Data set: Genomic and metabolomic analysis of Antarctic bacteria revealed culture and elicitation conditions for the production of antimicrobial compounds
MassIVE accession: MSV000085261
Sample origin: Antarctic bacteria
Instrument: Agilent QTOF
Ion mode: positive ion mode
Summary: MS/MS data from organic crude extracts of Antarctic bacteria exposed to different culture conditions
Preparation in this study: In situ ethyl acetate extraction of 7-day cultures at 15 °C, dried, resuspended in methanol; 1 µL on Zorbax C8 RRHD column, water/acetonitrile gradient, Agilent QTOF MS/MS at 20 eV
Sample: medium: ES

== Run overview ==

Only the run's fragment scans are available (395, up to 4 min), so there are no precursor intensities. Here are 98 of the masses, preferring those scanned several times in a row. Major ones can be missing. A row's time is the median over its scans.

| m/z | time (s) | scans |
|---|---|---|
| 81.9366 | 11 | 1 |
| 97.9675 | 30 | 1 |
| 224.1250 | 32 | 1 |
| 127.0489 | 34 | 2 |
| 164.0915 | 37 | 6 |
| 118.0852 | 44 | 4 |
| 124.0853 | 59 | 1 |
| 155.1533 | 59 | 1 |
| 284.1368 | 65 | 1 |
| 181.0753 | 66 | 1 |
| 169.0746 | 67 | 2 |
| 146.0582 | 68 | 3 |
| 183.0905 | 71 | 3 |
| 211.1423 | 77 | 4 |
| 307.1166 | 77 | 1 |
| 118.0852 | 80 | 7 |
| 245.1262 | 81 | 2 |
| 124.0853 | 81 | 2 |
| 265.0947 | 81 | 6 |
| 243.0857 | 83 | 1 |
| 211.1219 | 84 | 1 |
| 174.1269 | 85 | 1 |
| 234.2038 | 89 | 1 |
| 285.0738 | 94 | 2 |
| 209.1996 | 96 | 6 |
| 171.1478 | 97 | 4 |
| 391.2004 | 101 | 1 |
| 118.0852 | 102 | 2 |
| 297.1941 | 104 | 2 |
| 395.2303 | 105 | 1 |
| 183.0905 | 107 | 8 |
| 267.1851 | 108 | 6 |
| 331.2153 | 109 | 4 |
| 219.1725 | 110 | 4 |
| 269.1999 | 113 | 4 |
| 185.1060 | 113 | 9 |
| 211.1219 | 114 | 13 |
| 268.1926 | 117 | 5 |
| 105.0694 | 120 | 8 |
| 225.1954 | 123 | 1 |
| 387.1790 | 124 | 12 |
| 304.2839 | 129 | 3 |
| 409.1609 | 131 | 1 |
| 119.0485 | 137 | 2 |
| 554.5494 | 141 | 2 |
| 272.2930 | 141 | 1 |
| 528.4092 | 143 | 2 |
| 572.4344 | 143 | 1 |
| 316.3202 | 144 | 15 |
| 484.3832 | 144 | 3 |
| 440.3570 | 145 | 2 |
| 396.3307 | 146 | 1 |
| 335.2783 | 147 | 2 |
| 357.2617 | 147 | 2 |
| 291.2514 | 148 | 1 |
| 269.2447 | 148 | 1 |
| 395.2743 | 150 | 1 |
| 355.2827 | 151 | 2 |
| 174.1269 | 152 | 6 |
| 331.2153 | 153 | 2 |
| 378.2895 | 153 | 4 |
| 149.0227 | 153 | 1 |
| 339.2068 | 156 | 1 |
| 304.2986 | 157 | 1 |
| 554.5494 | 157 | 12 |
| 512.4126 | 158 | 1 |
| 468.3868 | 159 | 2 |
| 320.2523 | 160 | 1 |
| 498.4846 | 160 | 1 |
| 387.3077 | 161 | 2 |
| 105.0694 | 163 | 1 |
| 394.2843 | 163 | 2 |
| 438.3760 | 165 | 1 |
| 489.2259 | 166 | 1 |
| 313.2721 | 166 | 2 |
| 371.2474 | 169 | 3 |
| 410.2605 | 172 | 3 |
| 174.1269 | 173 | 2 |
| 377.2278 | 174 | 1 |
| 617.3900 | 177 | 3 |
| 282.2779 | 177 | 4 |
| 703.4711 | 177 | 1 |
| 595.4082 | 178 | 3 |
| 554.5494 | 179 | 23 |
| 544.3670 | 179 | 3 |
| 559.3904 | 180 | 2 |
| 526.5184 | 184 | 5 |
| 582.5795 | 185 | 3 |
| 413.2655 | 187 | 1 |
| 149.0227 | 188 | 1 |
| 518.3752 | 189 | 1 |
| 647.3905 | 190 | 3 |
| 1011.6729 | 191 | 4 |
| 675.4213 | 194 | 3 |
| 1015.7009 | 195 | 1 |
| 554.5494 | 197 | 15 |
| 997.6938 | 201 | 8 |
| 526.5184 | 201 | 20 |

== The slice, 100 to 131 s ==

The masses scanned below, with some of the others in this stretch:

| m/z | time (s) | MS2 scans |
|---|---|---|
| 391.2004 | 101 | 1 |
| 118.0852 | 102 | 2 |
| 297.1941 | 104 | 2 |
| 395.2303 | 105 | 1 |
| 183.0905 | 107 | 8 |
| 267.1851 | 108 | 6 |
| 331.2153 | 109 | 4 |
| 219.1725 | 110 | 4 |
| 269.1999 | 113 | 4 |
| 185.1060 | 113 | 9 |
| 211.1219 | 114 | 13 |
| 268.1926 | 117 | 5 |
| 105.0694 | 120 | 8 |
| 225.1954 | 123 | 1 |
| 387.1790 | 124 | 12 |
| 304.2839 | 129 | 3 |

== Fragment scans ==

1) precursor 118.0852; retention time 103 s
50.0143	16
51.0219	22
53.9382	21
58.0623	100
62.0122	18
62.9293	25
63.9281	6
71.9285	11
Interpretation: Ion formula C5H12NO2+; adduct and structure open. A better scan would help confirm this. Much of the strong signal is not assigned to this ion.

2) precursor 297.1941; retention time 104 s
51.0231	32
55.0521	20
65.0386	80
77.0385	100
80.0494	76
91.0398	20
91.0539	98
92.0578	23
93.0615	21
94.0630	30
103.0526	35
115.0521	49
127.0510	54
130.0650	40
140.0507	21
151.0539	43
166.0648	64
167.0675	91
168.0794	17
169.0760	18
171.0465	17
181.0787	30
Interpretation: Ion C19H25N2O+, likely [M+H]+ of C19H24N2O; structure open.
Annotated peaks:
m/z 169.0760 C11H9N2+
m/z 168.0794 C12H10N+
m/z 166.0648 C12H8N+
m/z 151.0539 C12H7+
m/z 130.0650 C9H8N+
m/z 103.0526 C8H7+
m/z 91.0539 C7H7+
m/z 80.0494 C5H6N+
m/z 77.0385 C6H5+
m/z 65.0386 C5H5+
m/z 51.0231 C4H3+

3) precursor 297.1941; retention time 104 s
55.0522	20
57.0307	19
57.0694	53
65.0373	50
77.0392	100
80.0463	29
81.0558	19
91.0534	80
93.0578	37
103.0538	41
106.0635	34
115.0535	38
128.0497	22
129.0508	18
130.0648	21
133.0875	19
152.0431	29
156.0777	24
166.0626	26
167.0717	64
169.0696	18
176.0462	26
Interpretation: Ion formula probably C19H25N2O+.
Annotated peaks:
m/z 130.0648 C9H8N+
m/z 128.0497 C9H6N+
m/z 115.0535 C9H7+
m/z 106.0635 C7H8N+
m/z 103.0538 C8H7+
m/z 91.0534 C7H7+
m/z 77.0392 C6H5+
m/z 65.0373 C5H5+
m/z 57.0694 C4H9+

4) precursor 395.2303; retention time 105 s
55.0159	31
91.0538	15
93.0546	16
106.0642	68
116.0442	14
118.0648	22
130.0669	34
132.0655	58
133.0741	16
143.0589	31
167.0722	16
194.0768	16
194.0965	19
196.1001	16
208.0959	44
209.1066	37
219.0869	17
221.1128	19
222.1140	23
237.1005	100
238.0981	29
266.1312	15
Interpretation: By mass alone: 118.0648 C8H8N+.

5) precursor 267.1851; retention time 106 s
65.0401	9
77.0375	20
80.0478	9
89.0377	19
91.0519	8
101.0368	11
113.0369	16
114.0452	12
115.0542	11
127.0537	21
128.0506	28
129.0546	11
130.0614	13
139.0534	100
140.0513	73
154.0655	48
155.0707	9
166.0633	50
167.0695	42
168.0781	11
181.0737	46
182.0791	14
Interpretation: Reads as calcium adduct ion (CaC14H29NO+).

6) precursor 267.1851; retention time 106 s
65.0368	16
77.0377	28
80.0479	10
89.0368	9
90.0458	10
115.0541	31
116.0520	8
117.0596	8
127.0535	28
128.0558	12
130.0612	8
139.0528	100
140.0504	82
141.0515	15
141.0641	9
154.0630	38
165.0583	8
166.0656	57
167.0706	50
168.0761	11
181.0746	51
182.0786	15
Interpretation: Reads as calcium adduct ion (CaC14H29NO+).

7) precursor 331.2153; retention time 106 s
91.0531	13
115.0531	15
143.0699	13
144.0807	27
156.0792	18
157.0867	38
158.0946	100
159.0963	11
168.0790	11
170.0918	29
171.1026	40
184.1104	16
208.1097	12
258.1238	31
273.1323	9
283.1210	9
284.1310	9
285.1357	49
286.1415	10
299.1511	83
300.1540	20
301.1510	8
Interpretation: [M]+ of C23H27N2; best candidate, uncertain: CN1C(=CC2=[N+](C)c3ccccc3C2(C)C)C(C)(C)c2ccccc21.
Annotated peaks:
m/z 208.1097 C15H14N+
m/z 184.1104 C13H14N+
m/z 168.0790 C12H10N+
m/z 158.0946 C11H12N+
m/z 156.0792 C11H10N+
m/z 144.0807 C10H10N+
m/z 115.0531 C9H7+
m/z 91.0531 C7H7+
Structure candidates for C23H27N2 [M]+, most likely first:
CN1C(=CC2=[N+](C)c3ccccc3C2(C)C)C(C)(C)c2ccccc21 0.60
something else 0.40

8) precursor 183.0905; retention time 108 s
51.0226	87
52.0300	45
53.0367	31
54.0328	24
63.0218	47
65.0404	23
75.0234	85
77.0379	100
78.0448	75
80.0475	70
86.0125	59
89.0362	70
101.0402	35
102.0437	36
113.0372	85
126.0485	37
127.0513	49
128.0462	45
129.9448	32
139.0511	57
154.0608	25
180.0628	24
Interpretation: Ion formula C12H11N2+; adduct and structure open. A better scan would help confirm this. Much of the strong signal is not assigned to this ion.

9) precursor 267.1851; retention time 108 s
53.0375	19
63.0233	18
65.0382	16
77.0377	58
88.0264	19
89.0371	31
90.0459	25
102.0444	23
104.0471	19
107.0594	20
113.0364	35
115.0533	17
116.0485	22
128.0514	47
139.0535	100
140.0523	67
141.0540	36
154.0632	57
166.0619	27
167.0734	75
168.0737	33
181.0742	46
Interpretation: Reads as calcium adduct ion (CaC14H29NO+).

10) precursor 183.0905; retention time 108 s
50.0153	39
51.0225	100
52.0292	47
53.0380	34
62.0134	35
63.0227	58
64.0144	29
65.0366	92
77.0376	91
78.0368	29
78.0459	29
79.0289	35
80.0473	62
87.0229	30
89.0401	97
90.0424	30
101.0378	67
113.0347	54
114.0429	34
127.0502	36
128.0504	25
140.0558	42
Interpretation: Ion C12H11N2+, likely [M+H]+ of C12H10N2; structure open.

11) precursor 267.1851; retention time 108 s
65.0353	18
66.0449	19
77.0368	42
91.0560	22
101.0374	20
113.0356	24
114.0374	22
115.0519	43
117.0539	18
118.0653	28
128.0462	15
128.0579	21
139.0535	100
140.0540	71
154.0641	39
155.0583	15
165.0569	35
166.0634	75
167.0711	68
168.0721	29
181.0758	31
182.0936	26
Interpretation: Reads as calcium adduct ion (CaC14H29NO+).

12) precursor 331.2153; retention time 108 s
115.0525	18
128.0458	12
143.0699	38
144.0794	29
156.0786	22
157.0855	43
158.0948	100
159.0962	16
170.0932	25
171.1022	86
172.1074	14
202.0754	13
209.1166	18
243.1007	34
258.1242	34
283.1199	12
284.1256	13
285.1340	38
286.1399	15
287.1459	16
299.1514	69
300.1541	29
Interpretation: [M]+ of C23H27N2; best candidate, uncertain: CN1C(=CC2=[N+](C)c3ccccc3C2(C)C)C(C)(C)c2ccccc21. Much of the strong signal is not assigned to this ion.

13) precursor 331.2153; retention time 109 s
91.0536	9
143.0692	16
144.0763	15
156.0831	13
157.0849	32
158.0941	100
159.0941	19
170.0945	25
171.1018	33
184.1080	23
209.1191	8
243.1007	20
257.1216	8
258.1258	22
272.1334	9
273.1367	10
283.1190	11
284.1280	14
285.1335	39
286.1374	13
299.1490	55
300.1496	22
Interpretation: Ion formula probably C23H27N2+. A better scan would help confirm this. Much of the strong signal is not assigned to this ion.

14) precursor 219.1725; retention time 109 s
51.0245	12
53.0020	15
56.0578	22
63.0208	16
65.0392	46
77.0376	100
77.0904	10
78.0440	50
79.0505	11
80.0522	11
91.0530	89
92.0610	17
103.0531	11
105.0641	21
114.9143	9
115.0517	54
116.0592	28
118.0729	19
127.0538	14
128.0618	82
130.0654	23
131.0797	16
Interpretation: Ion formula C15H23O+; adduct and structure open. A better scan would help confirm this. Much of the strong signal is not assigned to this ion.

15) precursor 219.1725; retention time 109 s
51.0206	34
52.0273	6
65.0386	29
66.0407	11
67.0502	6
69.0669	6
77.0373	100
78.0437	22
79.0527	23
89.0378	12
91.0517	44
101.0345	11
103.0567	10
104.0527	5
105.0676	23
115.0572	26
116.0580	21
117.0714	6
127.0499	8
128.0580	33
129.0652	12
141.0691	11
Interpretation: Ion formula probably C15H23O+. A better scan would help confirm this. Much of the strong signal is not assigned to this ion.

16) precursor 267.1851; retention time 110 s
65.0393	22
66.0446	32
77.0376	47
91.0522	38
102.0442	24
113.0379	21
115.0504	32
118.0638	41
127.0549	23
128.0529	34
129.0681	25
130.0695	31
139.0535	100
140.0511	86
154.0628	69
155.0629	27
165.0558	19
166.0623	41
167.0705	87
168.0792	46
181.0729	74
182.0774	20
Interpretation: Reads as calcium adduct ion (CaC14H29NO+).

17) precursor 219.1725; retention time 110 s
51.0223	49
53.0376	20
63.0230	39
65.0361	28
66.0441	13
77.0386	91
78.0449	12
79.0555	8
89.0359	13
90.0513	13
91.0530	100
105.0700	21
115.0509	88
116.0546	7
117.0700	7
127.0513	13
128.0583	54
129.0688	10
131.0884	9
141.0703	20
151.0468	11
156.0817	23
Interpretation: Ion C15H23O+, likely [M+H]+ of C15H22O; structure open. A better scan would help confirm this.
Annotated peaks:
m/z 117.0700 C9H9+
m/z 105.0700 C8H9+
m/z 91.0530 C7H7+
m/z 79.0555 C6H7+
m/z 77.0386 C6H5+
m/z 63.0230 C5H3+
m/z 53.0376 C4H5+
m/z 51.0223 C4H3+

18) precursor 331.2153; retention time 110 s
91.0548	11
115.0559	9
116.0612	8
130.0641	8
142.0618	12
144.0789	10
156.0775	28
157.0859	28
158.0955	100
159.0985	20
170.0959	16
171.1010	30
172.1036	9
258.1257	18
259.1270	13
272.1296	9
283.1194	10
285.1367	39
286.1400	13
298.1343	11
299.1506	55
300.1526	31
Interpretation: Ion formula probably C23H27N2+. A better scan would help confirm this. Much of the strong signal is not assigned to this ion.

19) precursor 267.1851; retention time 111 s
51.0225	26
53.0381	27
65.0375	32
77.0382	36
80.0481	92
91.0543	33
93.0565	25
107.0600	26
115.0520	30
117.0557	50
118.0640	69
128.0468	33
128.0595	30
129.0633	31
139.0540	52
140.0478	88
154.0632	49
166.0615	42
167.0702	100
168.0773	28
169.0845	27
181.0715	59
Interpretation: Ion formula C18H23N2+; adduct and structure open. A better scan would help confirm this.
Annotated peaks:
m/z 154.0632 C11H8N+
m/z 140.0478 C10H6N+
m/z 139.0540 C11H7+
m/z 118.0640 C8H8N+
m/z 107.0600 C6H7N2+
m/z 91.0543 C7H7+
m/z 80.0481 C5H6N+
m/z 77.0382 C6H5+
m/z 65.0375 C5H5+
m/z 53.0381 C4H5+
m/z 51.0225 C4H3+

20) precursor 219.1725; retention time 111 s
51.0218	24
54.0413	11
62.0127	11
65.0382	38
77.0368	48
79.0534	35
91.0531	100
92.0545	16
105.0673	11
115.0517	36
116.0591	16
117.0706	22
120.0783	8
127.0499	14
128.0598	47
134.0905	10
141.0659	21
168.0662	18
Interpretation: Ion formula C15H23O+; adduct and structure open. A better scan would help confirm this.
Annotated peaks:
m/z 117.0706 C9H9+
m/z 91.0531 C7H7+
m/z 79.0534 C6H7+
m/z 77.0368 C6H5+
m/z 65.0382 C5H5+
m/z 51.0218 C4H3+

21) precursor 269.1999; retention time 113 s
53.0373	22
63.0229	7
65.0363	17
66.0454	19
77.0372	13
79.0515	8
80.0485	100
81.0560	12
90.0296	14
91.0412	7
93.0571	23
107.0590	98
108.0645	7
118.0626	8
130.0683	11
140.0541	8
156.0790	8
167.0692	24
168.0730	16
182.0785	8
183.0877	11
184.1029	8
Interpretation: [M+H]+ of C18H24N2, probably 6PPD, CC(C)CC(C)Nc1ccc(Nc2ccccc2)cc1.
Annotated peaks:
m/z 156.0790 C11H10N+
m/z 107.0590 C6H7N2+
m/z 80.0485 C5H6N+
m/z 77.0372 C6H5+ phenyl
m/z 63.0229 C5H3+
m/z 53.0373 C4H5+
Structure candidates for C18H24N2 [M+H]+, most likely first:
6PPD, CC(C)CC(C)Nc1ccc(Nc2ccccc2)cc1 0.88
4-N-hexan-2-yl-1-N-phenylbenzene-1,4-diamine, CCCCC(C)Nc1ccc(Nc2ccccc2)cc1 0.04
something else 0.08

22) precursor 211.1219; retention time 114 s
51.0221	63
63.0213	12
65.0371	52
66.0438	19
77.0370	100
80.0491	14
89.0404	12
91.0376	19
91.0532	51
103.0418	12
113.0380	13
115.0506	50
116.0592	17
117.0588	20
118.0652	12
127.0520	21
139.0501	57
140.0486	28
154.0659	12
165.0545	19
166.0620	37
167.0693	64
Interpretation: Ion formula C14H15N2+; adduct and structure open. A better scan would help confirm this.

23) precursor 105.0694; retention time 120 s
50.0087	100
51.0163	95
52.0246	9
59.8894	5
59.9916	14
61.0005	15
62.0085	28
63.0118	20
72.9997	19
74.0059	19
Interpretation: Ion formula C8H9+; adduct and structure open. Much of the strong signal is not assigned to this ion.

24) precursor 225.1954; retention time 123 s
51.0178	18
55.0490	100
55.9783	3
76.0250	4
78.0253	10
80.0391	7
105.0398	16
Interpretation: Ion formula C13H25N2O+; adduct and structure open. A better scan would help confirm this. Much of the strong signal is not assigned to this ion.

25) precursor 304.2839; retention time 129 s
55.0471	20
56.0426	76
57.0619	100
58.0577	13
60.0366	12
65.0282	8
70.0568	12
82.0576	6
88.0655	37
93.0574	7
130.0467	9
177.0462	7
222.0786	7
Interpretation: Ion formula probably C17H38NO3+. This ion alone may not settle the call. Much of the strong signal is not assigned to this ion.

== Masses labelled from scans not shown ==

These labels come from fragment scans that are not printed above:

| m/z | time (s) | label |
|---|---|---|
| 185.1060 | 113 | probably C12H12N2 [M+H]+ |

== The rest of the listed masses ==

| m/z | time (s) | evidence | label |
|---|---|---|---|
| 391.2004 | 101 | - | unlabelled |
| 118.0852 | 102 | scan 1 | probably C5H12NO2+ (the spectrum may be mixed) |
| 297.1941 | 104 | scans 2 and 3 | probably C19H24N2O [M+H]+ |
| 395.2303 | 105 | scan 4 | unlabelled |
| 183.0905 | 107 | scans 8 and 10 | probably C12H10N2 [M+H]+ |
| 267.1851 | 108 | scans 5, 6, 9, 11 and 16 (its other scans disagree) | probably a calcium adduct ion |
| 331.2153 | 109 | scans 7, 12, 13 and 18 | tentatively CN1C(=CC2=[N+](C)c3ccccc3C2(C)C)C(C)(C)c2ccccc21, C23H27N2 [M]+, usually a lab contaminant |
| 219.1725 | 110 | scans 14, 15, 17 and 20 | probably C15H22O [M+H]+ |
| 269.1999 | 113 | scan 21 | likely 6PPD, C18H24N2 [M+H]+, usually a lab contaminant |
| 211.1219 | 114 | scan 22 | probably C14H15N2+ |
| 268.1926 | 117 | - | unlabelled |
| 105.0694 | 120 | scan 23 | probably C8H9+ (the spectrum may be mixed) |
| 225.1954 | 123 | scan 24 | probably C13H25N2O+ (the spectrum may be mixed) |
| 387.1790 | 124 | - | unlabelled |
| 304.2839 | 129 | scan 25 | tentatively C17H38NO3+ (the spectrum may be mixed) |